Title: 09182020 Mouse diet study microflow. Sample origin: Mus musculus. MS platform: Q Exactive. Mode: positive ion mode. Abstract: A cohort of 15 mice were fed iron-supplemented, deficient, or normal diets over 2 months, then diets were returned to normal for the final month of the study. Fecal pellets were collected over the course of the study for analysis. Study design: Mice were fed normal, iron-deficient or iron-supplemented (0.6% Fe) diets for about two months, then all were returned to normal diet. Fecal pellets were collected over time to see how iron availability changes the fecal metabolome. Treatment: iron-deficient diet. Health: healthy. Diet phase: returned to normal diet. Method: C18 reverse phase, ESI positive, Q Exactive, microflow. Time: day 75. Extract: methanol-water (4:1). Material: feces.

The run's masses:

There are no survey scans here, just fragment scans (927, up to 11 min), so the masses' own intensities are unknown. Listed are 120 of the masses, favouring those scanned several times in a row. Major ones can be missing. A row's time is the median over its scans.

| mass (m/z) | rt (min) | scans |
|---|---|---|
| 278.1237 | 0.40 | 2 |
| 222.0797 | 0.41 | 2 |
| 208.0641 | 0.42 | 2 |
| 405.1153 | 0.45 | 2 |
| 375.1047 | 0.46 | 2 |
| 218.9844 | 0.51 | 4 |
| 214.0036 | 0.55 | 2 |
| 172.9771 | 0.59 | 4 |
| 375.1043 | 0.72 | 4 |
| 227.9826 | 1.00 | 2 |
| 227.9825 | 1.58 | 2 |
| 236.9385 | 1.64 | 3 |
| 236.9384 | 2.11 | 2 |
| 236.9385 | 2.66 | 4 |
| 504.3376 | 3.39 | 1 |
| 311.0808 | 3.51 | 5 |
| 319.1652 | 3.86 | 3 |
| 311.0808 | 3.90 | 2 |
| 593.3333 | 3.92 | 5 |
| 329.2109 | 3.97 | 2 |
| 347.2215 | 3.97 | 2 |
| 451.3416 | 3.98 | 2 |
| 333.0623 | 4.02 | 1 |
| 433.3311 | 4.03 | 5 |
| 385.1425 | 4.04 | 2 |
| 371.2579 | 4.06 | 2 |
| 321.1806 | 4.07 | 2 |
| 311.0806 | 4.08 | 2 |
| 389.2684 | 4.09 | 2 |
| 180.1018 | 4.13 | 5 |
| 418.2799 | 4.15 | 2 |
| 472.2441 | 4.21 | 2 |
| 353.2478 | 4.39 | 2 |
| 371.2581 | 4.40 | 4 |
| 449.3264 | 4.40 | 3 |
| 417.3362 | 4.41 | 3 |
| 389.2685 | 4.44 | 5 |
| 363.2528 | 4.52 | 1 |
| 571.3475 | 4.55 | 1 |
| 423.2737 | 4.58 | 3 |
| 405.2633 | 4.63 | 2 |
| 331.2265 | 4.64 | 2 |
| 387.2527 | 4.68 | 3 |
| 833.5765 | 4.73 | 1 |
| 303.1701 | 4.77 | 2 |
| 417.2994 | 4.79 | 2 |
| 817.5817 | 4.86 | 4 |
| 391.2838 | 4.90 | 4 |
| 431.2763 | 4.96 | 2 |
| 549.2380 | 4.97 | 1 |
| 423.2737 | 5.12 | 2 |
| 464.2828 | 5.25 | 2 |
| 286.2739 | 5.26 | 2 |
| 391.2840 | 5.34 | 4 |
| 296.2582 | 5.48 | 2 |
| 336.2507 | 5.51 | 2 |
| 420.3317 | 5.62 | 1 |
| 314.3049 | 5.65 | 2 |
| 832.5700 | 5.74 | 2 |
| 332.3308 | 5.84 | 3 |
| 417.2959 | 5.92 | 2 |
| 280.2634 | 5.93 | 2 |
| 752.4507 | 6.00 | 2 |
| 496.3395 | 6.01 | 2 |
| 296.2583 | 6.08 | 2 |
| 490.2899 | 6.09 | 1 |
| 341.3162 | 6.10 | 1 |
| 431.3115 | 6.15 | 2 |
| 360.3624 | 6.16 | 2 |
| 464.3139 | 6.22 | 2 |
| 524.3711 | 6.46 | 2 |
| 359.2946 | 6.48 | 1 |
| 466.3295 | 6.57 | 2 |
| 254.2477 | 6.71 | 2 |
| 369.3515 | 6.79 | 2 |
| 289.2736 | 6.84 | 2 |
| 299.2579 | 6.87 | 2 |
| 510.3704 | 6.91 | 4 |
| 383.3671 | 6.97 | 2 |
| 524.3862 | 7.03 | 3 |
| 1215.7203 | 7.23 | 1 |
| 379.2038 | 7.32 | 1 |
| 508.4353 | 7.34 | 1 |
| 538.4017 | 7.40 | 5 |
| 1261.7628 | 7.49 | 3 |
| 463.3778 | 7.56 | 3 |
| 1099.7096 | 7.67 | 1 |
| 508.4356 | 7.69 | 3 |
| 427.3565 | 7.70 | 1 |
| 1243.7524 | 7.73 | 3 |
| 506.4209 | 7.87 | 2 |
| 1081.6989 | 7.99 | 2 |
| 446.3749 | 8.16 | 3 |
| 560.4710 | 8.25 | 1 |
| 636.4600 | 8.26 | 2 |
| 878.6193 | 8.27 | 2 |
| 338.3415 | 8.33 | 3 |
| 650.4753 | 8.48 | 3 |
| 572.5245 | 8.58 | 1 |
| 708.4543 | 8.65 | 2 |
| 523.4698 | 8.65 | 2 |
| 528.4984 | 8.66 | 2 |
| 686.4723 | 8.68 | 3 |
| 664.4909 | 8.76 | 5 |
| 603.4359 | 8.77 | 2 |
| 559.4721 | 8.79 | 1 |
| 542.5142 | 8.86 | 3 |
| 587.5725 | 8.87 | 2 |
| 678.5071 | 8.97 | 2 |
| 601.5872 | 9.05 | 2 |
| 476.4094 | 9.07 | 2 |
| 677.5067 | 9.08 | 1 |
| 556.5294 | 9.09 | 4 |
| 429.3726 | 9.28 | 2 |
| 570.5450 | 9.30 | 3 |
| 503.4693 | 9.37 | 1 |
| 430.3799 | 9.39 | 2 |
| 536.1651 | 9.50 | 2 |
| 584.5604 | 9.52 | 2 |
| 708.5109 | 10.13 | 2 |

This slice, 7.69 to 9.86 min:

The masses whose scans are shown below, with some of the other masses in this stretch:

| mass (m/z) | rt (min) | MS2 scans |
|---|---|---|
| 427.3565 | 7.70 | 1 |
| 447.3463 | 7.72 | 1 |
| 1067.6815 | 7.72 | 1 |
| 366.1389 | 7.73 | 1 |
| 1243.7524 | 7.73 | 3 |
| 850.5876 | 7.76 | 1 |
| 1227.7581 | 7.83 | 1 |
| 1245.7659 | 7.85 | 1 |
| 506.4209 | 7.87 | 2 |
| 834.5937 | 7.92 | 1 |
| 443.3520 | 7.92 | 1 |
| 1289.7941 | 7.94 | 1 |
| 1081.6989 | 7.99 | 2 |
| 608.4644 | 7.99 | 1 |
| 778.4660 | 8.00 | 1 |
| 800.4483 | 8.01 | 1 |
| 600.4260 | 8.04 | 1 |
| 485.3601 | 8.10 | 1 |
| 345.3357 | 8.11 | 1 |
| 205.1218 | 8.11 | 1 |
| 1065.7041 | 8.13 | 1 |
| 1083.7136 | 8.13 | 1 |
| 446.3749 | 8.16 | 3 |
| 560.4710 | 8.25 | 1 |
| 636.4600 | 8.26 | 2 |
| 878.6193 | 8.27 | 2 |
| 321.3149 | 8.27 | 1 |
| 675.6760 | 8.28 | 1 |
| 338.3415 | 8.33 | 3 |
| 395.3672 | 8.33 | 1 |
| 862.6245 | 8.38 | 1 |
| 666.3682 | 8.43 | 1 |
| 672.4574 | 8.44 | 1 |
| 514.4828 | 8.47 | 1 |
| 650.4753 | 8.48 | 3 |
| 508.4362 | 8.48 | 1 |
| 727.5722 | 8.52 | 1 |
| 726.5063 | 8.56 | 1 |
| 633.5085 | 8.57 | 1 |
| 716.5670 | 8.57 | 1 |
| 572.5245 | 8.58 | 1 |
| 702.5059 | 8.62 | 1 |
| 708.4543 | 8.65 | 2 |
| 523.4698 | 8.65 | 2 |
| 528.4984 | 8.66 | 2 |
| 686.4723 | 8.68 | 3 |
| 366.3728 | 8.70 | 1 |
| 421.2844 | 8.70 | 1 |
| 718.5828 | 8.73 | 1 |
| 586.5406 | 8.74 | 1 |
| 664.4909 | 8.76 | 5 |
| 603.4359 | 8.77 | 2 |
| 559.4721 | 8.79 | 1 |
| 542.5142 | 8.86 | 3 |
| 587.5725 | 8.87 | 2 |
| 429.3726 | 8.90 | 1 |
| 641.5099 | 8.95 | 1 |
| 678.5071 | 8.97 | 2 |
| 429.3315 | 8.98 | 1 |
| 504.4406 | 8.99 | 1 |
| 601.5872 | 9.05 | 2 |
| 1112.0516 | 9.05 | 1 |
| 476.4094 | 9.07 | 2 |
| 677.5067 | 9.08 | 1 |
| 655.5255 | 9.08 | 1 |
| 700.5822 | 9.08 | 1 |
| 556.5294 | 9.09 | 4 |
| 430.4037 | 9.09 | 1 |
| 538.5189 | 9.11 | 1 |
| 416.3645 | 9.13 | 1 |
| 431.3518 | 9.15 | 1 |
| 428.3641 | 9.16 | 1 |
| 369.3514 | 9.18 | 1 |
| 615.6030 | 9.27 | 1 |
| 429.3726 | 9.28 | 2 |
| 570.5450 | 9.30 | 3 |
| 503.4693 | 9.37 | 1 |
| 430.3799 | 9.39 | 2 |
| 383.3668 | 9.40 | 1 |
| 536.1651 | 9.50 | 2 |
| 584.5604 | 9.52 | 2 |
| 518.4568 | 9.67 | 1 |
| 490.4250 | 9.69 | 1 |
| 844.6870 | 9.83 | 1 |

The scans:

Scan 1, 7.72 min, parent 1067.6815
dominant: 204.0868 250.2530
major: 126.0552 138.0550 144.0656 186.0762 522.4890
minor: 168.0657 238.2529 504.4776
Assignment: Fragments with one fitting formula: 168.0657 C8H10NO3+, 144.0656 C6H10NO3+, 138.0550 C7H8NO2+, 126.0552 C6H8NO2+.

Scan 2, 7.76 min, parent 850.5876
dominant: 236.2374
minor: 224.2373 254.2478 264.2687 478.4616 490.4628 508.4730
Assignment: A weak lead: Hex2Cer 32:1;O3, C44H83NO14, [M+H]+.
Peak assignments:
224.2373 C15H30N+
236.2374 C16H30N+
254.2478 C16H32NO+
264.2687 C18H34N+
478.4616 C31H60NO2+
490.4628 C32H60NO2+
508.4730 C32H62NO3+

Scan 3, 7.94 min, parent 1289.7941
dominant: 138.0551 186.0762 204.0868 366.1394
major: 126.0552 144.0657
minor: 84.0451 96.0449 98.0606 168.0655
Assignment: Fragments with one fitting formula: 168.0655 C8H10NO3+, 144.0657 C6H10NO3+, 138.0551 C7H8NO2+, 126.0552 C6H8NO2+, 98.0606 C5H8NO+, 96.0449 C5H6NO+, 84.0451 C4H6NO+.

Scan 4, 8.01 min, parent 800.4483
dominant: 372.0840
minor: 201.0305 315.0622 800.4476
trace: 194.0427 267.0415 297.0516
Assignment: Best ion formula, uncertain: C41H67N3NaO9S+.
Ranked candidates for C41H67N3O9S [M+Na]+:
CC(=O)NC(CCC(=O)NC(CSCc1c(O)c(C)c(C)c2c1CCC(C)(CCCC(C)CCCC(C)CCCC(C)C)O2)C(=O)NCC(=O)O)C(=O)O (in silico): 14%
other: 86%
Peak assignments:
194.0427 C7H9NNaO4+
800.4476 C41H67N3NaO9S+ (precursor)

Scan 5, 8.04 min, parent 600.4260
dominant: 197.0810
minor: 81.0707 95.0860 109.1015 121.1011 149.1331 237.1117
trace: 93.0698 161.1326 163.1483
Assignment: Best ion formula, uncertain: C36H58NO6+.
Peak assignments:
81.0707 C6H9+
93.0698 C7H9+
95.0860 C7H11+
109.1015 C8H13+
121.1011 C9H13+
149.1331 C11H17+
161.1326 C12H17+
163.1483 C12H19+
197.0810 C10H13O4+
237.1117 C13H17O4+

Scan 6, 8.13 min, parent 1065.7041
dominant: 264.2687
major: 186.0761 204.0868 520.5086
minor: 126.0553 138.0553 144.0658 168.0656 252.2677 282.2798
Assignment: [M+H]+ of C54H100N2O18; a weak lead is CCCCCCCCCCCCCC=CC(O)C(COC1OC(CO)C(OC2OC(CO)C(O)C(OC3OC(CO)C(O)C(O)C3NC(C)=O)C2O)C(O)C1O)NC(=O)CCCCCCCCCCCCCCC or something close to it. Class: Sphingolipids.
Ranked candidates for C54H100N2O18 [M+H]+:
CCCCCCCCCCCCCC=CC(O)C(COC1OC(CO)C(OC2OC(CO)C(O)C(OC3OC(CO)C(O)C(O)C3NC(C)=O)C2O)C(O)C1O)NC(=O)CCCCCCCCCCCCCCC: 18%
GA2 d18:1/16:0, CCCCCCCCCCCCCC=CC(O)C(COC1OC(CO)C(OC2OC(CO)C(OC3OC(CO)C(O)C(O)C3NC(C)=O)C(O)C2O)C(O)C1O)NC(=O)CCCCCCCCCCCCCCC: 17%
other: 65%
Peak assignments:
126.0553 C6H8NO2+
138.0553 C7H8NO2+
144.0658 C6H10NO3+
168.0656 C8H10NO3+
186.0761 C8H12NO4+
204.0868 C8H14NO5+
264.2687 C18H34N+
282.2798 C18H36NO+

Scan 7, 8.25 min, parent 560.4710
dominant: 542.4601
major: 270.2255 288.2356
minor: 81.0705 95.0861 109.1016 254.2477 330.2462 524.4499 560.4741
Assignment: Best ion formula, uncertain: C32H66NO4S+.
Peak assignments:
81.0705 C6H9+
95.0861 C7H11+
109.1016 C8H13+
254.2477 C16H32NO+
270.2255 C16H32NS+
288.2356 C16H34NOS+
330.2462 C18H36NO2S+
524.4499 C32H62NO2S+ (2 H2O lost)
542.4601 C32H64NO3S+ (H2O lost)
560.4741 C32H66NO4S+ (precursor)

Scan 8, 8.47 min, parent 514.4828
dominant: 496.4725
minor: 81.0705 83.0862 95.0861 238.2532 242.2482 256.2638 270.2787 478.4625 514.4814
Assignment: A weak lead: Cer 31:0;O3, C31H63NO4, [M+H]+.
Peak assignments:
81.0705 C6H9+
83.0862 C6H11+
95.0861 C7H11+
238.2532 C16H32N+
242.2482 C15H32NO+
256.2638 C16H34NO+
478.4625 C31H60NO2+ (2 H2O lost)
496.4725 C31H62NO3+ (H2O lost)
514.4814 C31H64NO4+ (precursor)

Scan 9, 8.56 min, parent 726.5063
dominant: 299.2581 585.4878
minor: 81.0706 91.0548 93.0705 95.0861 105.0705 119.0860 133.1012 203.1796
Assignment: Fragments are those of a phosphatidylethanolamine. Mass fits PE 35:4, C40H72NO8P, as [M+H]+.
Peak assignments:
81.0706 C6H9+
91.0548 C7H7+
93.0705 C7H9+
95.0861 C7H11+
105.0705 C8H9+
119.0860 C9H11+
133.1012 C10H13+
203.1796 C15H23+
299.2581 C18H35O3+
585.4878 C38H65O4+ (C2H8NO4P lost)

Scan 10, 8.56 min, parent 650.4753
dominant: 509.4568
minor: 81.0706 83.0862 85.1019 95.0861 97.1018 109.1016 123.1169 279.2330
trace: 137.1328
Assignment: [M+H]+ of PE 29:0, C34H68NO8P (rule-based lipid annotation).
Peak assignments:
81.0706 C6H9+
83.0862 C6H11+
85.1019 C6H13+
95.0861 C7H11+
97.1018 C7H13+
109.1016 C8H13+
123.1169 C9H15+
137.1328 C10H17+
279.2330 C18H31O2+
509.4568 C32H61O4+ (C2H8NO4P lost)

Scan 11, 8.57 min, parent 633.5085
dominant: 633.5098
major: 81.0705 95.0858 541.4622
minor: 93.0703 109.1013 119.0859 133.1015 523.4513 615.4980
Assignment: Best ion formula, uncertain: C39H69O6+.
Peak assignments:
81.0705 C6H9+
93.0703 C7H9+
95.0858 C7H11+
109.1013 C8H13+
119.0859 C9H11+
133.1015 C10H13+
523.4513 C36H59O2+
541.4622 C36H61O3+ (C3H8O3 lost)
615.4980 C39H67O5+ (H2O lost)
633.5098 C39H69O6+ (precursor)

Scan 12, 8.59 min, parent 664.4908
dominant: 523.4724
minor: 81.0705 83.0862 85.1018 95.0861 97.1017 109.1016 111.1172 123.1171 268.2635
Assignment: PE 30:0, C35H70NO8P, [M+H]+; phosphatidylethanolamine by its class-specific fragments.
Peak assignments:
81.0705 C6H9+
83.0862 C6H11+
85.1018 C6H13+
95.0861 C7H11+
97.1017 C7H13+
109.1016 C8H13+
111.1172 C8H15+
123.1171 C9H15+
268.2635 C17H34NO+
523.4724 C33H63O4+ (C2H8NO4P lost)

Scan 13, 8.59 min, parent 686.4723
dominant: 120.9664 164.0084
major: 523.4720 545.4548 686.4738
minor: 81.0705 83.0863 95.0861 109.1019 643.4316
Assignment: Comes out with scan 12, and the two masses fit one molecule, C35H70NO8P, as [M+H]+ there and [M+Na]+ here. So this ion is probably C35H70NNaO8P+.
Peak assignments:
81.0705 C6H9+
83.0863 C6H11+
95.0861 C7H11+
109.1019 C8H13+
164.0084 C2H8NNaO4P+
545.4548 C33H62NaO4+ (C2H8NO4P lost)
643.4316 C33H65NaO8P+ (C2H5N lost)
686.4738 C35H70NNaO8P+ (precursor)

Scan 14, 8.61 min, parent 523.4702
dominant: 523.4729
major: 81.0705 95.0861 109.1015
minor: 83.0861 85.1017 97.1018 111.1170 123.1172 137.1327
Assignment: Best ion formula, uncertain: C33H63O4+.
Peak assignments:
81.0705 C6H9+
83.0861 C6H11+
85.1017 C6H13+
95.0861 C7H11+
97.1018 C7H13+
109.1015 C8H13+
111.1170 C8H15+
123.1172 C9H15+
137.1327 C10H17+
523.4729 C33H63O4+ (precursor)

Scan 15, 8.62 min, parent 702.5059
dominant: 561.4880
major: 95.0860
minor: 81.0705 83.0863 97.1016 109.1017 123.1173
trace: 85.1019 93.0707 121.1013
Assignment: Level 3: PE 33:2 | C38H72NO8P | [M+H]+.
Peak assignments:
81.0705 C6H9+
83.0863 C6H11+
85.1019 C6H13+
93.0707 C7H9+
95.0860 C7H11+
97.1016 C7H13+
109.1017 C8H13+
123.1173 C9H15+
561.4880 C36H65O4+ (C2H8NO4P lost)

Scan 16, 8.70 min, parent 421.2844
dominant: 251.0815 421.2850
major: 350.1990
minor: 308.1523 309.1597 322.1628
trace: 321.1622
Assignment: Ion C27H37N2O2+, likely [M+H]+ of C27H36N2O2; structure open. Class: Anthracenes.
Ranked candidates for C27H36N2O2 [M+H]+:
1-(2-ethylhexylamino)-4-(pentylamino)anthracene-9,10-dione, CCCCCNc1ccc(NCC(CC)CCCC)c2c1C(=O)c1ccccc1C2=O: 10%
CCCCCCCCNc1ccc(NCCCCC)c2c1C(=O)c1ccccc1C2=O (in silico): 9%
CCCCC(CC)CNc1ccc(NCCC(C)C)c2c1C(=O)c1ccccc1C2=O: 9%
other: 72%
Peak assignments:
251.0815 C15H11N2O2+ (C12H26 lost)
308.1523 C19H20N2O2+•
309.1597 C19H21N2O2+ (C8H16 lost)
350.1990 C22H26N2O2+•
421.2850 C27H37N2O2+ (precursor)

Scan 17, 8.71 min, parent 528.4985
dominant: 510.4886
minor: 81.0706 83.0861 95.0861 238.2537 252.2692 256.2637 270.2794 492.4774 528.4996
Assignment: Ion C32H66NO4+, likely [M+H]+ of C32H65NO4; structure open. Class: Sphingolipids.
Peak assignments:
81.0706 C6H9+
83.0861 C6H11+
95.0861 C7H11+
238.2537 C16H32N+
252.2692 C17H34N+
256.2637 C16H34NO+
270.2794 C17H36NO+
492.4774 C32H62NO2+ (2 H2O lost)
510.4886 C32H64NO3+ (H2O lost)
528.4996 C32H66NO4+ (precursor)

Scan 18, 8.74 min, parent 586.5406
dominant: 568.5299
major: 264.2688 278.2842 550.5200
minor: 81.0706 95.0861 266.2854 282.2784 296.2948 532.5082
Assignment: Likely the lipid Cer 35:0;O4 (C35H71NO5, [M+H]+).
Peak assignments:
81.0706 C6H9+
95.0861 C7H11+
264.2688 C18H34N+
266.2854 C18H36N+
278.2842 C19H36N+
296.2948 C19H38NO+
532.5082 C35H66NO2+ (3 H2O lost)
550.5200 C35H68NO3+ (2 H2O lost)
568.5299 C35H70NO4+ (H2O lost)

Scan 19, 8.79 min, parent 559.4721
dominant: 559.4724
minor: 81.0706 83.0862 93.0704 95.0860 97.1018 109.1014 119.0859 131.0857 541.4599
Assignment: Ion formula C36H63O4+; adduct and structure open. Class: Fatty Acyls.
Peak assignments:
81.0706 C6H9+
83.0862 C6H11+
93.0704 C7H9+
95.0860 C7H11+
97.1018 C7H13+
109.1014 C8H13+
119.0859 C9H11+
131.0857 C10H11+
559.4724 C36H63O4+ (precursor)

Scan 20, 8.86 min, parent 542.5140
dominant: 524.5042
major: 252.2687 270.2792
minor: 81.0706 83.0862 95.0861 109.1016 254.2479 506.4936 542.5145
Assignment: Ion formula C33H68NO4+; adduct and structure open. Class: Sphingolipids.
Peak assignments:
81.0706 C6H9+
83.0862 C6H11+
95.0861 C7H11+
109.1016 C8H13+
252.2687 C17H34N+
254.2479 C16H32NO+
270.2792 C17H36NO+
506.4936 C33H64NO2+ (2 H2O lost)
524.5042 C33H66NO3+ (H2O lost)
542.5145 C33H68NO4+ (precursor)

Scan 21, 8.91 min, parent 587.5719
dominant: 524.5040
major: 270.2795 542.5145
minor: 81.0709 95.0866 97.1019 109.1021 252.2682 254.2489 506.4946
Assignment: Formula candidates: C35H75N2O4+ 0.59. If C35H75N2O4+: fragment formulas: 542.5145 C33H68NO4+, 524.5040 C33H66NO3+, 506.4946 C33H64NO2+, 270.2795 C17H36NO+, 254.2489 C16H32NO+, 252.2682 C17H34N+, 109.1021 C8H13+, 97.1019 C7H13+, 95.0866 C7H11+, 81.0709 C6H9+. Precursor loses C2H7N to 542.5145.

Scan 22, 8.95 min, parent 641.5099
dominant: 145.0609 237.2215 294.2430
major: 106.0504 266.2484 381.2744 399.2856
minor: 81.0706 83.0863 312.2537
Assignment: Ion C36H69N2O7+, likely [M+H]+ of C36H68N2O7; structure open. Class: Carboxylic acids and derivatives.
Ranked candidates for C36H68N2O7 [M+H]+:
CC(C)CCCCCCCCCCCC(=O)OC(CCCCCCCCCCC(C)C)CC(=O)NCC(=O)NC(CO)C(=O)O: 10%
Topostin D (D640), CCCCCCCCCCCCCC(CC(=O)NCC(=O)NC(CO)C(=O)O)OC(=O)CCCCCCCCCCCC(C)C: 8%
other: 82%
Peak assignments:
81.0706 C6H9+
83.0863 C6H11+
106.0504 C3H8NO3+
145.0609 C5H9N2O3+
237.2215 C16H29O+
266.2484 C17H32NO+
294.2430 C18H32NO2+
312.2537 C18H34NO3+
381.2744 C21H37N2O4+
399.2856 C21H39N2O5+

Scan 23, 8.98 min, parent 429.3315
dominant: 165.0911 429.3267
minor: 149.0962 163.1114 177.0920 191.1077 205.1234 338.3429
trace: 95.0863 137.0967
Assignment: Formula candidates: C23H45N2O5+ 0.84. Top candidate: [M+H]+ of C23H44N2O5. If C23H45N2O5+: peaks explained: 338.3429 C22H44NO+, 205.1234 C13H17O2+, 191.1077 C12H15O2+, 177.0920 C11H13O2+, 165.0911 C10H13O2+, 163.1114 C11H15O+, 149.0962 C10H13O+, 137.0967 C9H13O+, 95.0863 C7H11+.

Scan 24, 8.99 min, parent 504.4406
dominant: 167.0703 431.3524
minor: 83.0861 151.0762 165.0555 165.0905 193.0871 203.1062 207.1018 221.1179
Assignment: Best ion formula, uncertain: C32H58NO3+.
Peak assignments:
83.0861 C6H11+
151.0762 C9H11O2+
165.0555 C9H9O3+
165.0905 C10H13O2+
167.0703 C9H11O3+
193.0871 C11H13O3+
203.1062 C13H15O2+
207.1018 C12H15O3+
221.1179 C13H17O3+
431.3524 C28H47O3+ (C4H11N lost)

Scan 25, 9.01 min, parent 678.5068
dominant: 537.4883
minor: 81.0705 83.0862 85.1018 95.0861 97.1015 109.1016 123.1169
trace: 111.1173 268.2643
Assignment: phosphatidylethanolamine; PE 31:0; C36H72NO8P; [M+H]+.
Peak assignments:
81.0705 C6H9+
83.0862 C6H11+
85.1018 C6H13+
95.0861 C7H11+
97.1015 C7H13+
109.1016 C8H13+
123.1169 C9H15+
268.2643 C17H34NO+
537.4883 C34H65O4+ (C2H8NO4P lost)

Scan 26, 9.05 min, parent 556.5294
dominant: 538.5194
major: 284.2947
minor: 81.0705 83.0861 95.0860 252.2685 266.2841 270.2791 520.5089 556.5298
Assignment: Ion formula C34H70NO4+; adduct and structure open. Class: Sphingolipids.
Peak assignments:
81.0705 C6H9+
83.0861 C6H11+
95.0860 C7H11+
252.2685 C17H34N+
266.2841 C18H36N+
270.2791 C17H36NO+
284.2947 C18H38NO+
520.5089 C34H66NO2+ (2 H2O lost)
538.5194 C34H68NO3+ (H2O lost)
556.5298 C34H70NO4+ (precursor)

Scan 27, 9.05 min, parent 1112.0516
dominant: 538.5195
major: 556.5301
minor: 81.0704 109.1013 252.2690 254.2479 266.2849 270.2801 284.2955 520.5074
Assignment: Best ion formula, uncertain: C68H139N2O8+. Some main peaks are unassigned, so the spectrum may be mixed.

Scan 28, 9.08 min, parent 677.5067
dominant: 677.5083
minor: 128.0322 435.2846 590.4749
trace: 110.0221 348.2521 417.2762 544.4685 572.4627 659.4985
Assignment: Ion C37H70N2NaO7+, likely [M+Na]+ of C37H70N2O7; structure open. Class: Carboxylic acids and derivatives.
Ranked candidates for C37H70N2O7 [M+Na]+:
CC(C)CCCCCCCCCCCC(=O)OC(CCCCCCCCCCCC(C)C)CC(=O)NCC(=O)NC(CO)C(=O)O: 48%
NAGlySer 15:0/17:0, CCCCCCCCCCCCCCC(=O)OC(CCCCCCCC)CCCCCCCC(=O)NCC(=O)NC(CO)C(=O)O: 7%
CCCC(C)CCCCCCCCCC(CC(=O)NCC(=O)NC(CO)C(=O)O)OC(=O)CCCCCCCCCCCC(C)C: 5%
other: 40%
Peak assignments:
110.0221 C3H5NNaO2+
128.0322 C3H7NNaO3+
348.2521 C19H35NNaO3+
435.2846 C22H40N2NaO5+
590.4749 C34H65NNaO5+ (C3H5NO2 lost)
659.4985 C37H68N2NaO6+ (H2O lost)
677.5083 C37H70N2NaO7+ (precursor)

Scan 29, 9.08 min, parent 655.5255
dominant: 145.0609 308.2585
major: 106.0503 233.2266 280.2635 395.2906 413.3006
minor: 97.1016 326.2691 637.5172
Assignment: Comes out with scan 28, and the two masses fit one molecule, C37H70N2O7, as [M+Na]+ there and [M+H]+ here. So this ion is probably C37H71N2O7+.
Peak assignments:
97.1016 C7H13+
106.0503 C3H8NO3+
145.0609 C5H9N2O3+
233.2266 C17H29+
280.2635 C18H34NO+
308.2585 C19H34NO2+
326.2691 C19H36NO3+
395.2906 C22H39N2O4+
413.3006 C22H41N2O5+
637.5172 C37H69N2O6+ (H2O lost)

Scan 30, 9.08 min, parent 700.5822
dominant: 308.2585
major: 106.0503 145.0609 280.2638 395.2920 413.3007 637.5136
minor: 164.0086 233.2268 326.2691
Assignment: Ion C39H78N3O7+, likely [M+NH4]+ of C39H74N2O7; structure open. Class: Carboxylic acids and derivatives.
Ranked candidates for C39H74N2O7 [M+NH4]+:
CC(C)CCCCCCCCCCCCCC(=O)OC(CCCCCCCCCCCC(C)C)CC(=O)NCC(=O)NC(CO)C(=O)O: 28%
CCCCCCCCCCCCCCCCC(=O)OC(CCCCCCCC)CCCCCCCC(=O)NCC(=O)NC(CO)C(=O)O: 11%
other: 61%
Peak assignments:
106.0503 C3H8NO3+
145.0609 C5H9N2O3+
233.2268 C17H29+
280.2638 C18H34NO+
308.2585 C19H34NO2+
326.2691 C19H36NO3+
413.3007 C22H41N2O5+

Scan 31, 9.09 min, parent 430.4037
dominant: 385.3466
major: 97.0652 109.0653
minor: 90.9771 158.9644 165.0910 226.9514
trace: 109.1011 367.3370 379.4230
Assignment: Ion formula C29H52NO+; adduct and structure open.
Peak assignments:
97.0652 C6H9O+
109.0653 C7H9O+
109.1011 C8H13+
367.3370 C27H43+
385.3466 C27H45O+ (C2H7N lost)

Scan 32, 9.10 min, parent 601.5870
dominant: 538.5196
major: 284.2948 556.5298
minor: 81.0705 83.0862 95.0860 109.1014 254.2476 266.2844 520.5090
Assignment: Ion C36H77N2O4+, likely [M+NH4]+ of C36H73NO4; structure open. Class: Sphingolipids.
Peak assignments:
81.0705 C6H9+
83.0862 C6H11+
95.0860 C7H11+
109.1014 C8H13+
254.2476 C16H32NO+
266.2844 C18H36N+
284.2948 C18H38NO+
520.5090 C34H66NO2+
538.5196 C34H68NO3+
556.5298 C34H70NO4+ (C2H7N lost)

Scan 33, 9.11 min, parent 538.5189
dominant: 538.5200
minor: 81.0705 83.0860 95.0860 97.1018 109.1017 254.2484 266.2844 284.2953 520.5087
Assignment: Ion formula C34H68NO3+; adduct and structure open. Class: Sphingolipids.
Peak assignments:
81.0705 C6H9+
83.0860 C6H11+
95.0860 C7H11+
97.1018 C7H13+
109.1017 C8H13+
254.2484 C16H32NO+
266.2844 C18H36N+
284.2953 C18H38NO+
520.5087 C34H66NO2+ (H2O lost)
538.5200 C34H68NO3+ (precursor)

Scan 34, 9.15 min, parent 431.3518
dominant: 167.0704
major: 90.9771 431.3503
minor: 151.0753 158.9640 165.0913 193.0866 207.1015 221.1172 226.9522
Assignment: Best ion formula, uncertain: C28H47O3+.
Peak assignments:
151.0753 C9H11O2+
165.0913 C10H13O2+
167.0704 C9H11O3+
193.0866 C11H13O3+
207.1015 C12H15O3+
221.1172 C13H17O3+
431.3503 C28H47O3+ (precursor)

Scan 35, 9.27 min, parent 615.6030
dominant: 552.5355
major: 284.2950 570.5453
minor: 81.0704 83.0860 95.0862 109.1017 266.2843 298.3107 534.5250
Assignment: Best ion formula, uncertain: C37H79N2O4+.
Peak assignments:
81.0704 C6H9+
83.0860 C6H11+
95.0862 C7H11+
109.1017 C8H13+
266.2843 C18H36N+
284.2950 C18H38NO+
298.3107 C19H40NO+
534.5250 C35H68NO2+
552.5355 C35H70NO3+
570.5453 C35H72NO4+ (C2H7N lost)

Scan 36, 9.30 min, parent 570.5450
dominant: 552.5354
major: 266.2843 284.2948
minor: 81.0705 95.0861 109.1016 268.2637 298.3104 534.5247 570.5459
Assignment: Ion formula C35H72NO4+; adduct and structure open. Class: Sphingolipids.
Peak assignments:
81.0705 C6H9+
95.0861 C7H11+
109.1016 C8H13+
266.2843 C18H36N+
268.2637 C17H34NO+
284.2948 C18H38NO+
298.3104 C19H40NO+
534.5247 C35H68NO2+ (2 H2O lost)
552.5354 C35H70NO3+ (H2O lost)
570.5459 C35H72NO4+ (precursor)

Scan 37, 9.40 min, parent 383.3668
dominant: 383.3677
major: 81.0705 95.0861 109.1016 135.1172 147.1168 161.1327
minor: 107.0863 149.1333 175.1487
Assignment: Ion formula C28H47+; adduct and structure open. Class: Steroids and steroid derivatives.
Ranked candidates:
Campesterol, CC(C)C(C)CCC(C)C1CCC2C3CC=C4CC(O)CCC4(C)C3CCC12C as [M+H-H2O]+: 26%
6alpha-hydroxycampestanol, CC(C)C(C)CCC(C)C1CCC2C3CC(O)C4CC(O)CCC4(C)C3CCC12C as [M+H-2H2O]+: 4%
other: 70%
Peak assignments:
81.0705 C6H9+
95.0861 C7H11+
107.0863 C8H11+
109.1016 C8H13+
135.1172 C10H15+
147.1168 C11H15+
149.1333 C11H17+
161.1327 C12H17+
175.1487 C13H19+
383.3677 C28H47+ (precursor)

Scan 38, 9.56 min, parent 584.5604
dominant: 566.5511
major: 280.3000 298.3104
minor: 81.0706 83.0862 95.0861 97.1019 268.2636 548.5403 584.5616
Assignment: Ion C36H74NO4+, likely [M+H]+ of C36H73NO4; structure open. Class: Sphingolipids.
Peak assignments:
81.0706 C6H9+
83.0862 C6H11+
95.0861 C7H11+
97.1019 C7H13+
268.2636 C17H34NO+
280.3000 C19H38N+
298.3104 C19H40NO+
548.5403 C36H70NO2+ (2 H2O lost)
566.5511 C36H72NO3+ (H2O lost)
584.5616 C36H74NO4+ (precursor)

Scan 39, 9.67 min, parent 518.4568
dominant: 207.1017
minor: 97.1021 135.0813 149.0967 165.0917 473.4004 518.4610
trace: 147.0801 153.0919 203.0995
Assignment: Ion C33H60NO3+, likely [M+NH4]+ of C33H56O3; structure open.
Ranked candidates for C33H56O3 [M+NH4]+:
CC(=O)Oc1c(C)c(C)c2c(c1C)CCC(C)(CCCC(C)CCCCC(C)CCCCC(C)C)O2 (in silico): 10%
other: 90%
Peak assignments:
97.1021 C7H13+
135.0813 C9H11O+
147.0801 C10H11O+
149.0967 C10H13O+
153.0919 C9H13O2+
165.0917 C10H13O2+
207.1017 C12H15O3+
473.4004 C31H53O3+ (C2H7N lost)
518.4610 C33H60NO3+ (precursor)

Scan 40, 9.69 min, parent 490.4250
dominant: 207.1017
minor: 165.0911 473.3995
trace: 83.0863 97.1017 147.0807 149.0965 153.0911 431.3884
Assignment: Level 3: C31H52O3 | [M+NH4]+ | alpha-TOCHOPHERYL ACETATE or isomer | CC(=O)Oc1c(C)c(C)c2c(c1C)CCC(C)(CCCC(C)CCCC(C)CCCC(C)C)O2 Branching and double-bond position are not determined by this spectrum. Class: Lipids and lipid-like molecules / Prenol lipids.
Peak assignments:
83.0863 C6H11+
97.1017 C7H13+
147.0807 C10H11O+
149.0965 C10H13O+
153.0911 C9H13O2+
165.0911 C10H13O2+
207.1017 C12H15O3+
431.3884 C29H51O2+ (C2H5NO lost)

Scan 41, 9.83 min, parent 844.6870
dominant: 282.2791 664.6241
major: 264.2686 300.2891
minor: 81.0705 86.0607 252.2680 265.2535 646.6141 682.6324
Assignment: Ion C48H94NO10+, likely [M+H]+ of C48H93NO10; structure open.
Peak assignments:
81.0705 C6H9+
86.0607 C4H8NO+
264.2686 C18H34N+
265.2535 C18H33O+
282.2791 C18H36NO+
646.6141 C42H80NO3+ (C6H14O7 lost)
664.6241 C42H82NO4+ (C6H12O6 lost)

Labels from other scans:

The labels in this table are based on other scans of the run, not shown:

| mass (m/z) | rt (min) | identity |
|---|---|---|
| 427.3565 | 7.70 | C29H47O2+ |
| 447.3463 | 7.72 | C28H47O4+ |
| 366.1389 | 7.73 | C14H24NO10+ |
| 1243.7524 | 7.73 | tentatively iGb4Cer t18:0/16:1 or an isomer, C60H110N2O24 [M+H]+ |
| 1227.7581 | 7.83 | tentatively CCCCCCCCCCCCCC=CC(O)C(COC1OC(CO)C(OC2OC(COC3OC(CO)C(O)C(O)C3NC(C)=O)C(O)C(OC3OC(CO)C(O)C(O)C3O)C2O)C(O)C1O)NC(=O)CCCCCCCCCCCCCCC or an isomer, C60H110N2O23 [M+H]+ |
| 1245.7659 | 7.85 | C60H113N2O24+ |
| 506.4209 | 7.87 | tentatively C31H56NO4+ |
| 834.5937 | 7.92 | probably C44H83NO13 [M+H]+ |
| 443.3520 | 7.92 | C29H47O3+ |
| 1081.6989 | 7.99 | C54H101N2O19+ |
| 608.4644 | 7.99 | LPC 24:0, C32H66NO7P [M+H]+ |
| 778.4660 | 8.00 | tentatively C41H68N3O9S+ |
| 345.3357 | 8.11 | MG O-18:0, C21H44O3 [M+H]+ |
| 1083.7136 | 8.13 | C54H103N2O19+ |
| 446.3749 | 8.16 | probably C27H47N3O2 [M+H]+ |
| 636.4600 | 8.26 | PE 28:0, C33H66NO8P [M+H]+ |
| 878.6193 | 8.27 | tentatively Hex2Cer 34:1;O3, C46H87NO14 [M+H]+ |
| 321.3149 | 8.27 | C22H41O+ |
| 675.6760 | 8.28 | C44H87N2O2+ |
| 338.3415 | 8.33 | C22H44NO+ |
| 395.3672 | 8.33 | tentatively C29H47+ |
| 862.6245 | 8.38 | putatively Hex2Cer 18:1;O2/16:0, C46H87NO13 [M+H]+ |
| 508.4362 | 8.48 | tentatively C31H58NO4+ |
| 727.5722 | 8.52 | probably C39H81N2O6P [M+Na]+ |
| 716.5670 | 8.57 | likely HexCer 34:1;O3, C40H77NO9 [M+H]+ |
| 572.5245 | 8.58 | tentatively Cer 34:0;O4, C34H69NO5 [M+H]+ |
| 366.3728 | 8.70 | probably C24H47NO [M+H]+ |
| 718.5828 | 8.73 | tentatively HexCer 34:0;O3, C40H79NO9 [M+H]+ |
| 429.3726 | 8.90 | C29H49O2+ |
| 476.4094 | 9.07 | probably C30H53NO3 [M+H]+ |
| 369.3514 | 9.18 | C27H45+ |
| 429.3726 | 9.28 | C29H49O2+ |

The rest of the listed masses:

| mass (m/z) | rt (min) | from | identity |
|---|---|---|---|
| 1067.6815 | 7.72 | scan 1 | not assigned |
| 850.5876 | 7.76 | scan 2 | tentatively Hex2Cer 32:1;O3, C44H83NO14 [M+H]+ |
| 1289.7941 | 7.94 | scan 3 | not assigned |
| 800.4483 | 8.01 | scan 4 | tentatively C41H67N3NaO9S+ |
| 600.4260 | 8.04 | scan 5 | tentatively C36H58NO6+ |
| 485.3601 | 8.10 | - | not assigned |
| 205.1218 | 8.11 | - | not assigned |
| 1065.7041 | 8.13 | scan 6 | tentatively CCCCCCCCCCCCCC=CC(O)C(COC1OC(CO)C(OC2OC(CO)C(O)C(OC3OC(CO)C(O)C(O)C3NC(C)=O)C2O)C(O)C1O)NC(=O)CCCCCCCCCCCCCCC or an isomer, C54H100N2O18 [M+H]+ |
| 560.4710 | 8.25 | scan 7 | tentatively C32H66NO4S+ |
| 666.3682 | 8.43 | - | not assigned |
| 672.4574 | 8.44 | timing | probably [M+Na]+ of the molecule that gives 650.4753 (PE 29:0) |
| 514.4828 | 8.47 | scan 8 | tentatively Cer 31:0;O3, C31H63NO4 [M+H]+ |
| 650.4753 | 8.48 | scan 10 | PE 29:0, C34H68NO8P [M+H]+ |
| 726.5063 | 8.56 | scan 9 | PE 35:4, C40H72NO8P [M+H]+ |
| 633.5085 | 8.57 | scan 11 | tentatively C39H69O6+ |
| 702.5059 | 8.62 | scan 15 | PE 33:2, C38H72NO8P [M+H]+ |
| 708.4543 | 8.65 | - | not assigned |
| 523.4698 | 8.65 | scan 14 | tentatively C33H63O4+ |
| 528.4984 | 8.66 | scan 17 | probably C32H65NO4 [M+H]+ |
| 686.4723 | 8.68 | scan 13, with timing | probably [M+Na]+ of the molecule that gives 664.4909 (PE 30:0) |
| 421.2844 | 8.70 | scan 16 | probably C27H36N2O2 [M+H]+ |
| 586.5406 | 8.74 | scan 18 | likely Cer 35:0;O4, C35H71NO5 [M+H]+ |
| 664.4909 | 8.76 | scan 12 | PE 30:0, C35H70NO8P [M+H]+ |
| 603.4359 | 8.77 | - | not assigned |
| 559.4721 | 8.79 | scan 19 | C36H63O4+ |
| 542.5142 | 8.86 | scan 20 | C33H68NO4+ |
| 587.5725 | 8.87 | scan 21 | not assigned |
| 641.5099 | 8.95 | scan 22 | probably C36H68N2O7 [M+H]+ |
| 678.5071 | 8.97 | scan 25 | PE 31:0, C36H72NO8P [M+H]+ |
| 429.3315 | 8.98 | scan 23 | not assigned |
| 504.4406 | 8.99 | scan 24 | tentatively C32H58NO3+ |
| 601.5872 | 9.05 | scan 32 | probably C36H73NO4 [M+NH4]+ |
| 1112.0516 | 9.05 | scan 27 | tentatively C68H139N2O8+ (the spectrum may be mixed) |
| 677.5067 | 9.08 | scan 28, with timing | probably [M+Na]+ of the molecule that gives 655.5255 (C37H70N2O7) |
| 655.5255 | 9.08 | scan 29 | probably C37H70N2O7 [M+H]+ |
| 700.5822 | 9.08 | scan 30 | probably C39H74N2O7 [M+NH4]+ |
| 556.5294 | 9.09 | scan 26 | C34H70NO4+ |
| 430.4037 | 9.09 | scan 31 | C29H52NO+ |
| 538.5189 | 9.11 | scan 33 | C34H68NO3+ |
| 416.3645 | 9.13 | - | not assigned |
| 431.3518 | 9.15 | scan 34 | tentatively C28H47O3+ |
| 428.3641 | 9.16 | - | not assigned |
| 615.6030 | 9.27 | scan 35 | tentatively C37H79N2O4+ |
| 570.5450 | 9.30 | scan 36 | C35H72NO4+ |
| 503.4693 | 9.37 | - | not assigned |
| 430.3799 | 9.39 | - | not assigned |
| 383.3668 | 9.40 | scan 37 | C28H47+ |
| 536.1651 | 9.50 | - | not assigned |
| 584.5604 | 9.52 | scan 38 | probably C36H73NO4 [M+H]+ |
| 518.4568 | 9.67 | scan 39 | probably C33H56O3 [M+NH4]+ |
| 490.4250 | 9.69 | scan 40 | tentatively alpha-TOCHOPHERYL ACETATE or an isomer, C31H52O3 [M+NH4]+ |
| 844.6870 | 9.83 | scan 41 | probably C48H93NO10 [M+H]+ |

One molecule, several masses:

- At 8.48 min, 2 masses probably come from one molecule, PE 29:0 (C34H68NO8P): 650.4753 [M+H]+ and 672.4574 [M+Na]+.
- At 8.76 min, 2 masses probably come from one molecule, PE 30:0 (C35H70NO8P): 664.4909 [M+H]+ and 686.4723 [M+Na]+.
- At 9.08 min, 2 masses probably come from one molecule, C37H70N2O7: 655.5255 [M+H]+ and 677.5067 [M+Na]+.